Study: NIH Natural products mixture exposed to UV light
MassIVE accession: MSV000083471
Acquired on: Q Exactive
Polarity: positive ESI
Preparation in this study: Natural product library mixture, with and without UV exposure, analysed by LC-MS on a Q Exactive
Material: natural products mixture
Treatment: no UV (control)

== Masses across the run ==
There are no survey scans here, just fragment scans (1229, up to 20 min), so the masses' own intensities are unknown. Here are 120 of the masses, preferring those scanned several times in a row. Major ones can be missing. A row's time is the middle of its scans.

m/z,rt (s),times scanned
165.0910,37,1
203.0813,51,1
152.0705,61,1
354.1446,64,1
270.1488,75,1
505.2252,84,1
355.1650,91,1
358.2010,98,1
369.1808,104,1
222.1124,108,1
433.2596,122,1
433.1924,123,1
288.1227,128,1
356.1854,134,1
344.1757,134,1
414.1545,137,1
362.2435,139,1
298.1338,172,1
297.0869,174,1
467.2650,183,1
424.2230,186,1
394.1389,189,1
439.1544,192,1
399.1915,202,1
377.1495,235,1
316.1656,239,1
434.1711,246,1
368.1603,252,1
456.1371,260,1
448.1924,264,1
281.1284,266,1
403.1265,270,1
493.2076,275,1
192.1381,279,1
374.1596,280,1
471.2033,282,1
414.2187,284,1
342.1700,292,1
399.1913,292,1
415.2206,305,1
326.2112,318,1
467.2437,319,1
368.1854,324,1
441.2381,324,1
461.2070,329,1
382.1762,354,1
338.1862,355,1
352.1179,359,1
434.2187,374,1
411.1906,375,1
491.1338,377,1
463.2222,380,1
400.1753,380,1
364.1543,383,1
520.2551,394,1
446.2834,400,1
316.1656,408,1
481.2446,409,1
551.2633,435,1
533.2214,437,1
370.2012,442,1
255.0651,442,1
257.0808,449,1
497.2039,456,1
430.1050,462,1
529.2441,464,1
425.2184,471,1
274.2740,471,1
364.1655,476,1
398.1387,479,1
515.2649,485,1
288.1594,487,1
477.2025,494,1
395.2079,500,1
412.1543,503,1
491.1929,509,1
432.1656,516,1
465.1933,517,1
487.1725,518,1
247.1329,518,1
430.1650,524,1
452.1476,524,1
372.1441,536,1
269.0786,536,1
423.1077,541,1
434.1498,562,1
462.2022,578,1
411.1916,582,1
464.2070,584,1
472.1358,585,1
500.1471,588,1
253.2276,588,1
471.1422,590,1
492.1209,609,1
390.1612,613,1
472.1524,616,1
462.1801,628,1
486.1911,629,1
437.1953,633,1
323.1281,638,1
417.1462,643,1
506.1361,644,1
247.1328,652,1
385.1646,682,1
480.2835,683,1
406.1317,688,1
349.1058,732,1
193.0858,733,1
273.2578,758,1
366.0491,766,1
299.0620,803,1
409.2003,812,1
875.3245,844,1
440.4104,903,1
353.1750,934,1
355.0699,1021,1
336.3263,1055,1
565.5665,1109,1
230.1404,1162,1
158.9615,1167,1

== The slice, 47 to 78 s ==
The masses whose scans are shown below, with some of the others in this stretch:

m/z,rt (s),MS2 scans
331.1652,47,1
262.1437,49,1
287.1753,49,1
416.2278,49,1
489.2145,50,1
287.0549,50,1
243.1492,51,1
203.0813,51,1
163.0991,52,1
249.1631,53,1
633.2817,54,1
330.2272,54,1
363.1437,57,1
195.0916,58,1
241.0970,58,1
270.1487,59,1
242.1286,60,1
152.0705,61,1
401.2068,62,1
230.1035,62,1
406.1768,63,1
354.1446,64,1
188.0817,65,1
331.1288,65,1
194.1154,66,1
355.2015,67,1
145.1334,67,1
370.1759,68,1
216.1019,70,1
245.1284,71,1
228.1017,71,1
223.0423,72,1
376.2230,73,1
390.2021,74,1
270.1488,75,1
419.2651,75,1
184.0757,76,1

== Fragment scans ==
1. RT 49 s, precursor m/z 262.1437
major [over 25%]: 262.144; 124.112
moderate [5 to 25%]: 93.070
Fragment formulas: 124.112 C8H14N+, 93.070 C7H9+. Tentatively Cochlearine, CN1C2CCC1CC(OC(=O)c1cccc(O)c1)C2 or a related isomer (C15H19NO3, [M+H]+).
Chance of each structure for C15H19NO3 [M+H]+: Cochlearine, CN1C2CCC1CC(OC(=O)c1cccc(O)c1)C2: 39%; O-(4-Hydroxybenzoyl)tropine, CN1C2CCC1CC(OC(=O)c1ccc(O)cc1)C2: 30%; something else: 31%

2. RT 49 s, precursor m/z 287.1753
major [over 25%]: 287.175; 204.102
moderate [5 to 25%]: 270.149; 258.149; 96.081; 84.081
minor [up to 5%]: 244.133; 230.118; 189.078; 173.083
[M+H]+ of C17H22N2O2, probably COc1cc2[nH]c3c(c2cc1OC)CCN1CCCCC31. Likely class: Indoles and derivatives.
Chance of each structure for C17H22N2O2 [M+H]+: COc1cc2[nH]c3c(c2cc1OC)CCN1CCCCC31: 77%; something else: 23%

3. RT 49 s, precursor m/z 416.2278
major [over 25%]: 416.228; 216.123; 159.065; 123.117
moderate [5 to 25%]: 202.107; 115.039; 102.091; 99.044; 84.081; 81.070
Assigned product ions: 216.123 C10H18NO4+, 123.117 C9H15+. C20H34NO8+; most likely C20H33NO8 as [M+H]+. No structure assigned.
Chance of each structure for C20H33NO8 [M+H]+: COC(=O)CCC(=O)OCCN1C(C)(C)CC(OC(=O)CCC(=O)O)CC1(C)C (in silico): 18%; something else: 82%

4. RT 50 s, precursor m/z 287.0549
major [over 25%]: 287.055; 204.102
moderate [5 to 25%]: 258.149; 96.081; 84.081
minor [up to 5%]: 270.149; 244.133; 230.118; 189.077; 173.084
Fragments with one fitting formula: 96.081 C6H10N+, 84.081 C5H10N+. No confident formula. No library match.

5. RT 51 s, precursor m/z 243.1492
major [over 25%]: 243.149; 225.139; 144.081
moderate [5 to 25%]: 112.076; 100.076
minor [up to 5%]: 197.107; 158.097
Mass differences fit H2O to 225.139. Tentatively 1,2,3,4,6,7,12,12b-octahydroindolo[2,3-a]quinolizin-1-ol, OC1CCCN2CCc3c([nH]c4ccccc34)C12 (C15H18N2O, [M+H]+).
Chance of each structure for C15H18N2O [M+H]+: 1,2,3,4,6,7,12,12b-octahydroindolo[2,3-a]quinolizin-1-ol, OC1CCCN2CCc3c([nH]c4ccccc34)C12: 54%; 1,2,3,4,6,7,12,12b-octahydroindolo[2,3-a]quinolizin-4-ol, OC1CCCC2c3[nH]c4ccccc4c3CCN12: 6%; something else: 40%

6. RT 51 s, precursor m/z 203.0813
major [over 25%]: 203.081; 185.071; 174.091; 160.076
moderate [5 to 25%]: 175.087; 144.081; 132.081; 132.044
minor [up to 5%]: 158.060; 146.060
Mass differences fit H2O to 185.071, CO to 175.087, HNCO to 160.076. Assigned ions: 185.071 C11H9N2O+, 160.076 C10H10NO+. C11H11N2O2+; most likely C11H10N2O2 as [M+H]+. No structure assigned. Likely class: Indoles and derivatives.
Chance of each structure: O=C=NCCc1c[nH]c2ccc(O)cc12 as [M+H]+ (in silico): 16%; spiro[1H-indole-3,3'-pyrrolidine]-2,2'-dione, O=C1NCCC12C(=O)Nc1ccccc12 as [M+H]+: 9%; 2-(5-hydroxy-1H-indol-3-yl)ethylcarbamic acid, O=C(O)NCCc1c[nH]c2ccc(O)cc12 as [M+H-H2O]+: 6%; something else: 69%

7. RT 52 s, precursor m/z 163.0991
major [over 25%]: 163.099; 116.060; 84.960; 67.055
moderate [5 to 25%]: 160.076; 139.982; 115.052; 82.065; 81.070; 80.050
Fragments with one fitting formula: 82.065 C5H8N+, 80.050 C5H6N+. No confident formula. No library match.

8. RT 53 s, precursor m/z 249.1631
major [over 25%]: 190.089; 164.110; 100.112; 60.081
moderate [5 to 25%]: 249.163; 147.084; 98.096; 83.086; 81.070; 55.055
Mass differences fit C3H9N to 190.089. Peaks explained: 190.089 C8H16NO2S+, 164.110 C7H18NOS+, 100.112 C6H14N+, 60.081 C3H10N+. Tentatively 1-(6-methylsulfinylhexyl)-3-propan-2-ylurea, CC(C)NC(=O)NCCCCCC[S+](C)[O-] (C11H24N2O2S, [M+H]+). Likely class: Organic carbonic acids and derivatives.
Chance of each structure for C11H24N2O2S [M+H]+: 1-(6-methylsulfinylhexyl)-3-propan-2-ylurea, CC(C)NC(=O)NCCCCCC[S+](C)[O-]: 67%; something else: 33%

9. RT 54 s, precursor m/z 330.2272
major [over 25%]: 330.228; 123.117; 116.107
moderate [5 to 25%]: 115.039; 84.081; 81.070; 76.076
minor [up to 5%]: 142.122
C17H32NO5+; most likely C17H31NO5 as [M+H]+. No structure assigned. Likely class: Fatty Acyls.
Chance of each structure for C17H31NO5 [M+H]+: COCCN1C(C)(C)CC(OC(=O)CCCC(=O)O)CC1(C)C (in silico): 9%; COCCN1C(C)(C)CC(OC(=O)CCC(=O)OC)CC1(C)C (in silico): 6%; something else: 85%

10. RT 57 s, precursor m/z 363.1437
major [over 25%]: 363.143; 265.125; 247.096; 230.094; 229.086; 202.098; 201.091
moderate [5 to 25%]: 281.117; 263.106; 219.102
[M+H]+ of C19H22O7; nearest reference CC1=CC(=O)OC1C1(C)CC2OC(=O)CC3C(C)C(=O)C(=O)C1C23CO, or a close isomer.

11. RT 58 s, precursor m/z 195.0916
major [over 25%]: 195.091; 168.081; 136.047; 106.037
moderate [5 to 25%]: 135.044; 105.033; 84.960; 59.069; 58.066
Mass differences fit HCN to 168.081. Fragments with one fitting formula: 58.066 C3H8N+. No confident formula. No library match.

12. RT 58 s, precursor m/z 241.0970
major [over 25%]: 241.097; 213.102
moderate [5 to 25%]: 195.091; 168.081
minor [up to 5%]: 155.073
Fragments: 213.102 C13H13N2O+, 195.091 C13H11N2+, 168.081 C12H10N+. C14H13N2O2+; most likely C14H12N2O2 as [M+H]+. No structure assigned.
Chance of each structure for C14H12N2O2 [M+H]+: 1-Ethyl-beta-carboline-3-carboxylic acid, CCc1nc(C(=O)O)cc2c1[nH]c1ccccc12: 38%; 1,4-dimethyl-5H-pyrido[4,3-b]indole-3-carboxylic acid, Cc1c(C(=O)O)nc(C)c2c1[nH]c1ccccc12: 4%; something else: 58%

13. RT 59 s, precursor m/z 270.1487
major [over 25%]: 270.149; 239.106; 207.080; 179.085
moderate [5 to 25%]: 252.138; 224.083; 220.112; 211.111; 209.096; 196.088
C17H20NO2+; most likely C17H19NO2 as [M+H]+. No structure assigned.

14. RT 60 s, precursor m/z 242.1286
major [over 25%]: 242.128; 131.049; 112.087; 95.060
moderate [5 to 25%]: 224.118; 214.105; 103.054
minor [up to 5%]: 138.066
Peaks explained: 224.118 C14H14N3+, 131.049 C9H7O+, 112.087 C5H10N3+, 95.060 C5H7N2+. C14H16N3O+; most likely C14H15N3O as [M+H]+. No structure assigned. Likely class: Cinnamic acids and derivatives.
Chance of each structure for C14H15N3O [M+H]+: N-[2-(1H-imidazol-5-yl)ethyl]-3-phenylprop-2-enamide, O=C(C=Cc1ccccc1)NCCc1cnc[nH]1: 36%; something else: 64%

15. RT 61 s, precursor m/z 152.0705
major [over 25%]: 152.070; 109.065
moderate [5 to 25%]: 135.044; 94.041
Ion formula C8H10NO2+; adduct and structure open. Likely class: Benzene and substituted derivatives.

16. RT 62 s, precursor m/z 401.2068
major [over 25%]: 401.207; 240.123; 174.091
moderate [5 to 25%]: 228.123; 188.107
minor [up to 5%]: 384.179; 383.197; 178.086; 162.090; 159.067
Peaks explained: 240.123 C12H18NO4+, 228.123 C11H18NO4+, 174.091 C11H12NO+. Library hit: Reserpic acid; C22H28N2O5; [M+H]+; COc1ccc2c3c([nH]c2c1)C1CC2C(CC(O)C(OC)C2C(=O)O)CN1CC3.

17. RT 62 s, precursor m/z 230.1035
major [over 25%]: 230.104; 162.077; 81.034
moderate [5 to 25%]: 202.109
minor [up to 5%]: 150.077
Mass differences fit CO to 202.109. Tentatively Cn1cnc2c(NCc3ccco3)ncnc21 or a related isomer (C11H11N5O, [M+H]+).
Chance of each structure for C11H11N5O [M+H]+: Cn1cnc2c(NCc3ccco3)ncnc21: 17%; something else: 83%

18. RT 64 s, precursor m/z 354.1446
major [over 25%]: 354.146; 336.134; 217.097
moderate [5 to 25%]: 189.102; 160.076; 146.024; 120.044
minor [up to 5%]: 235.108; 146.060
Mass differences fit H2O to 336.134. Peaks explained: 336.134 C19H18N3O3+, 217.097 C12H13N2O2+, 120.044 C7H6NO+. Likely O=C(O)c1ccccc1NC(=O)N1CC2CC(C1)c1cccc(=O)n1C2 or a close isomer (C19H19N3O4, [M+H]+). Likely class: Lupin alkaloids.
Chance of each structure for C19H19N3O4 [M+H]+: O=C(O)c1ccccc1NC(=O)N1CC2CC(C1)c1cccc(=O)n1C2: 11%; O=C(O)c1ccc(NC(=O)N2CC3CC(C2)c2cccc(=O)n2C3)cc1: 11%; something else: 78%

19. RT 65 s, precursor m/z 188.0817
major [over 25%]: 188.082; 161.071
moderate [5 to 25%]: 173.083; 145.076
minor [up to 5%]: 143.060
Mass differences fit HCN to 161.071. Assigned ions: 161.071 C9H9N2O+, 145.076 C9H9N2+. C10H10N3O+; most likely C10H9N3O as [M+H]+. No structure assigned.

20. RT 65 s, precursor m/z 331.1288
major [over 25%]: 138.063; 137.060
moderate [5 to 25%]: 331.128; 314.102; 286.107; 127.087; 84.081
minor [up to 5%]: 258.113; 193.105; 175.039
Assigned ions: 286.107 C16H16NO4+, 137.060 C8H9O2+. Ion formula probably C17H19N2O5+.

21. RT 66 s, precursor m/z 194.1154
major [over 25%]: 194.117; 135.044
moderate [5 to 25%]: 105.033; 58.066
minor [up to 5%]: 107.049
Assigned product ions: 135.044 C8H7O2+, 105.033 C7H5O+, 58.066 C3H8N+. C11H16NO2+; most likely C11H15NO2 as [M+H]+. No structure assigned.
Chance of each structure for C11H15NO2 [M+H]+: Butyl 4-aminobenzoate, CCCCOC(=O)c1ccc(N)cc1: 28%; pentyl pyridine-4-carboxylate, CCCCCOC(=O)c1ccncc1: 5%; something else: 67%

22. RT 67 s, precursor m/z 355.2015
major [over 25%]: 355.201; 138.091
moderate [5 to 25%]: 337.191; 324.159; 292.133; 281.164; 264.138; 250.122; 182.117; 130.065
Neutral formula C21H26N2O3 ([M+H]+); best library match Tabernaemontanine, SMILES CCC1CN(C)C2Cc3c([nH]c4ccccc34)C(=O)CC1C2C(=O)OC. Belongs to Alkaloids and derivatives > Vobasan alkaloids.

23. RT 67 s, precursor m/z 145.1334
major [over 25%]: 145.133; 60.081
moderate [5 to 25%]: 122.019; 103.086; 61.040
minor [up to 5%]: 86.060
[M+H]+ of C7H16N2O, probably 1,3-Dipropan-2-ylurea, CC(C)NC(=O)NC(C)C. Likely class: Organic carbonic acids and derivatives.
Chance of each structure for C7H16N2O [M+H]+: 1,3-Dipropan-2-ylurea, CC(C)NC(=O)NC(C)C: 78%; something else: 22%

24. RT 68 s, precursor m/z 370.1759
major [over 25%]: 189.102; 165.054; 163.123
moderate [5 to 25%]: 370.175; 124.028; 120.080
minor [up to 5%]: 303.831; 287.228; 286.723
C20H24N3O4+; most likely C20H23N3O4 as [M+H]+. No structure assigned.

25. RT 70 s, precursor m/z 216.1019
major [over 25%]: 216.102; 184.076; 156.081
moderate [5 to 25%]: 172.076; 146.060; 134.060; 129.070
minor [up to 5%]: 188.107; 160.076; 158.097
Peaks explained: 184.076 C12H10NO+, 156.081 C11H10N+. Precursor ion composition C13H14NO2+; no structure assigned.

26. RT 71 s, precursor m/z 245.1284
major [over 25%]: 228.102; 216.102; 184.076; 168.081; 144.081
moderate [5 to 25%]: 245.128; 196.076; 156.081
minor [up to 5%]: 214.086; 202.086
Fragments: 228.102 C14H14NO2+, 216.102 C13H14NO2+, 184.076 C12H10NO+, 168.081 C12H10N+, 156.081 C11H10N+, 144.081 C10H10N+. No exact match. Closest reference: C3:0 Tryptamine, CCC(=O)NCCc1c[nH]c2ccccc12 ([M+H]+ 217.1335), shifted by +27.9949 (+CO). Likely C14H16N2O2, observed as [M+H]+. Treat the relationship as a lead only.

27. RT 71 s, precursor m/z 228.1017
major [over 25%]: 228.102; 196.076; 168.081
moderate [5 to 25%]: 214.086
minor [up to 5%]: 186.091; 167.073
Elutes with scan 26, and the two masses fit one molecule, C14H16N2O2, as [M+H]+ there and [M+H-NH3]+ here. That would make the ion C14H14NO2+.

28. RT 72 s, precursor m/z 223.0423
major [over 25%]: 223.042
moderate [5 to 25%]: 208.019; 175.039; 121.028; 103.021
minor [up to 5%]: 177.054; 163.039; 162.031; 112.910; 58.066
The ion is best explained as C11H11O3S+.

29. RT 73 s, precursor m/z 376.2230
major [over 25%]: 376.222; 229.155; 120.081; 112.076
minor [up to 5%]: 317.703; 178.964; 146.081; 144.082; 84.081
Tentatively CC(C)C(NC(=O)C1CCN(C(=O)C(N)Cc2ccccc2)CC1)C(=O)O (C20H29N3O4, [M+H]+).
Chance of each structure for C20H29N3O4 [M+H]+: CC(C)C(NC(=O)C1CCN(C(=O)C(N)Cc2ccccc2)CC1)C(=O)O: 59%; Phe-Pro-Ile, CCC(C)C(NC(=O)C1CCCN1C(=O)C(N)Cc1ccccc1)C(=O)O: 5%; something else: 36%

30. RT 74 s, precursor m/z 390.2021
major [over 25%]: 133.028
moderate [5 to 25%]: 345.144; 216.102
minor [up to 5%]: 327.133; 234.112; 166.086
Mass differences fit C2H7N to 345.144. Ranked ion formulas (unconfirmed): C20H28N3O5+ 0.89. Top candidate: [M+H]+ of C20H27N3O5. Assuming C20H28N3O5+: fragments: 345.144 C18H21N2O5+, 234.112 C13H16NO3+, 216.102 C13H14NO2+, 133.028 C8H5O2+. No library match.

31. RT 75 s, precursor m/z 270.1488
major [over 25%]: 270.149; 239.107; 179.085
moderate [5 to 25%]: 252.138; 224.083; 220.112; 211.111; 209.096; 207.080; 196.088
Assigned ions: 239.107 C16H15O2+, 207.080 C15H11O+, 179.085 C14H11+. C17H20NO2+; most likely C17H19NO2 as [M+H]+. No structure assigned.

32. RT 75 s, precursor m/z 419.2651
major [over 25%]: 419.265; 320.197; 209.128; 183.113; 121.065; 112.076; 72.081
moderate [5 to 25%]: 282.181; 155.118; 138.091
Level 3: C22H34N4O4 | [M+H]+ | COc1ccccc1CNC(=O)C(C)NC(=O)C1CCN(C(=O)C(N)C(C)C)CC1 or isomer. Compound class: Organic acids and derivatives / Carboxylic acids and derivatives.

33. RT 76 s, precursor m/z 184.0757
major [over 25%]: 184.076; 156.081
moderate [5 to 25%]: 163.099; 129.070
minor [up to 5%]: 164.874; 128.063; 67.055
Fragment formulas: 156.081 C11H10N+, 129.070 C10H9+. Ion formula C12H10NO+; adduct and structure open.

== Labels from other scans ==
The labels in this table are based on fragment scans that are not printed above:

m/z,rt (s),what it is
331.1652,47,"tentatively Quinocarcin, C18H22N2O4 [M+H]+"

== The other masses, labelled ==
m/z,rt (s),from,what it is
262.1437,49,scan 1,"tentatively Cochlearine or an isomer, C15H19NO3 [M+H]+"
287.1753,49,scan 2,"likely COc1cc2[nH]c3c(c2cc1OC)CCN1CCCCC31, C17H22N2O2 [M+H]+"
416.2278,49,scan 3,probably C20H33NO8 [M+H]+
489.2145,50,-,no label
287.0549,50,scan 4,no label
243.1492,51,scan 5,"tentatively 1,2,3,4,6,7,12,12b-octahydroindolo[2,3-a]quinolizin-1-ol, C15H18N2O [M+H]+"
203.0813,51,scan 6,probably C11H10N2O2 [M+H]+
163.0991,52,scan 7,no label
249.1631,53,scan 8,"tentatively 1-(6-methylsulfinylhexyl)-3-propan-2-ylurea, C11H24N2O2S [M+H]+"
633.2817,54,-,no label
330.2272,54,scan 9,probably C17H31NO5 [M+H]+
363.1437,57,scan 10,"tentatively CC1=CC(=O)OC1C1(C)CC2OC(=O)CC3C(C)C(=O)C(=O)C1C23CO or an isomer, C19H22O7 [M+H]+"
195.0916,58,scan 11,no label
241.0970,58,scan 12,probably C14H12N2O2 [M+H]+
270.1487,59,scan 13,probably C17H19NO2 [M+H]+
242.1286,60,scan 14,probably C14H15N3O [M+H]+
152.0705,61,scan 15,C8H10NO2+
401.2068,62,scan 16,"putatively Reserpic acid, C22H28N2O5 [M+H]+"
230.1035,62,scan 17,"tentatively Cn1cnc2c(NCc3ccco3)ncnc21 or an isomer, C11H11N5O [M+H]+"
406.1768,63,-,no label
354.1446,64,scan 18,"likely O=C(O)c1ccccc1NC(=O)N1CC2CC(C1)c1cccc(=O)n1C2 or an isomer, C19H19N3O4 [M+H]+"
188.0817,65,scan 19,probably C10H9N3O [M+H]+
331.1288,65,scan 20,tentatively C17H19N2O5+
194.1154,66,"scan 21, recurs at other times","probably C11H15NO2 [M+H]+ (perhaps background, or a peak's tail)"
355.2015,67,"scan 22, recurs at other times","putatively Tabernaemontanine, C21H26N2O3 [M+H]+ (perhaps background, or a peak's tail)"
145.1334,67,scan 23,"likely 1,3-Dipropan-2-ylurea, C7H16N2O [M+H]+, usually a lab contaminant"
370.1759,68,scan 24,probably C20H23N3O4 [M+H]+
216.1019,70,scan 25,C13H14NO2+
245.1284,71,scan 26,probably C14H16N2O2 [M+H]+
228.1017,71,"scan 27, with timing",probably [M+H-NH3]+ of the molecule that gives 245.1284 (C14H16N2O2)
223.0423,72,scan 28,C11H11O3S+
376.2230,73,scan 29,"tentatively CC(C)C(NC(=O)C1CCN(C(=O)C(N)Cc2ccccc2)CC1)C(=O)O, C20H29N3O4 [M+H]+"
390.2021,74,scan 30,no label
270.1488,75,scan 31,probably C17H19NO2 [M+H]+
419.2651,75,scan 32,"tentatively COc1ccccc1CNC(=O)C(C)NC(=O)C1CCN(C(=O)C(N)C(C)C)CC1 or an isomer, C22H34N4O4 [M+H]+"
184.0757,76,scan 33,C12H10NO+

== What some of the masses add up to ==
- At 71 s, 2 masses probably come from one molecule, C14H16N2O2: 245.1284 [M+H]+ and 228.1017 [M+H-NH3]+.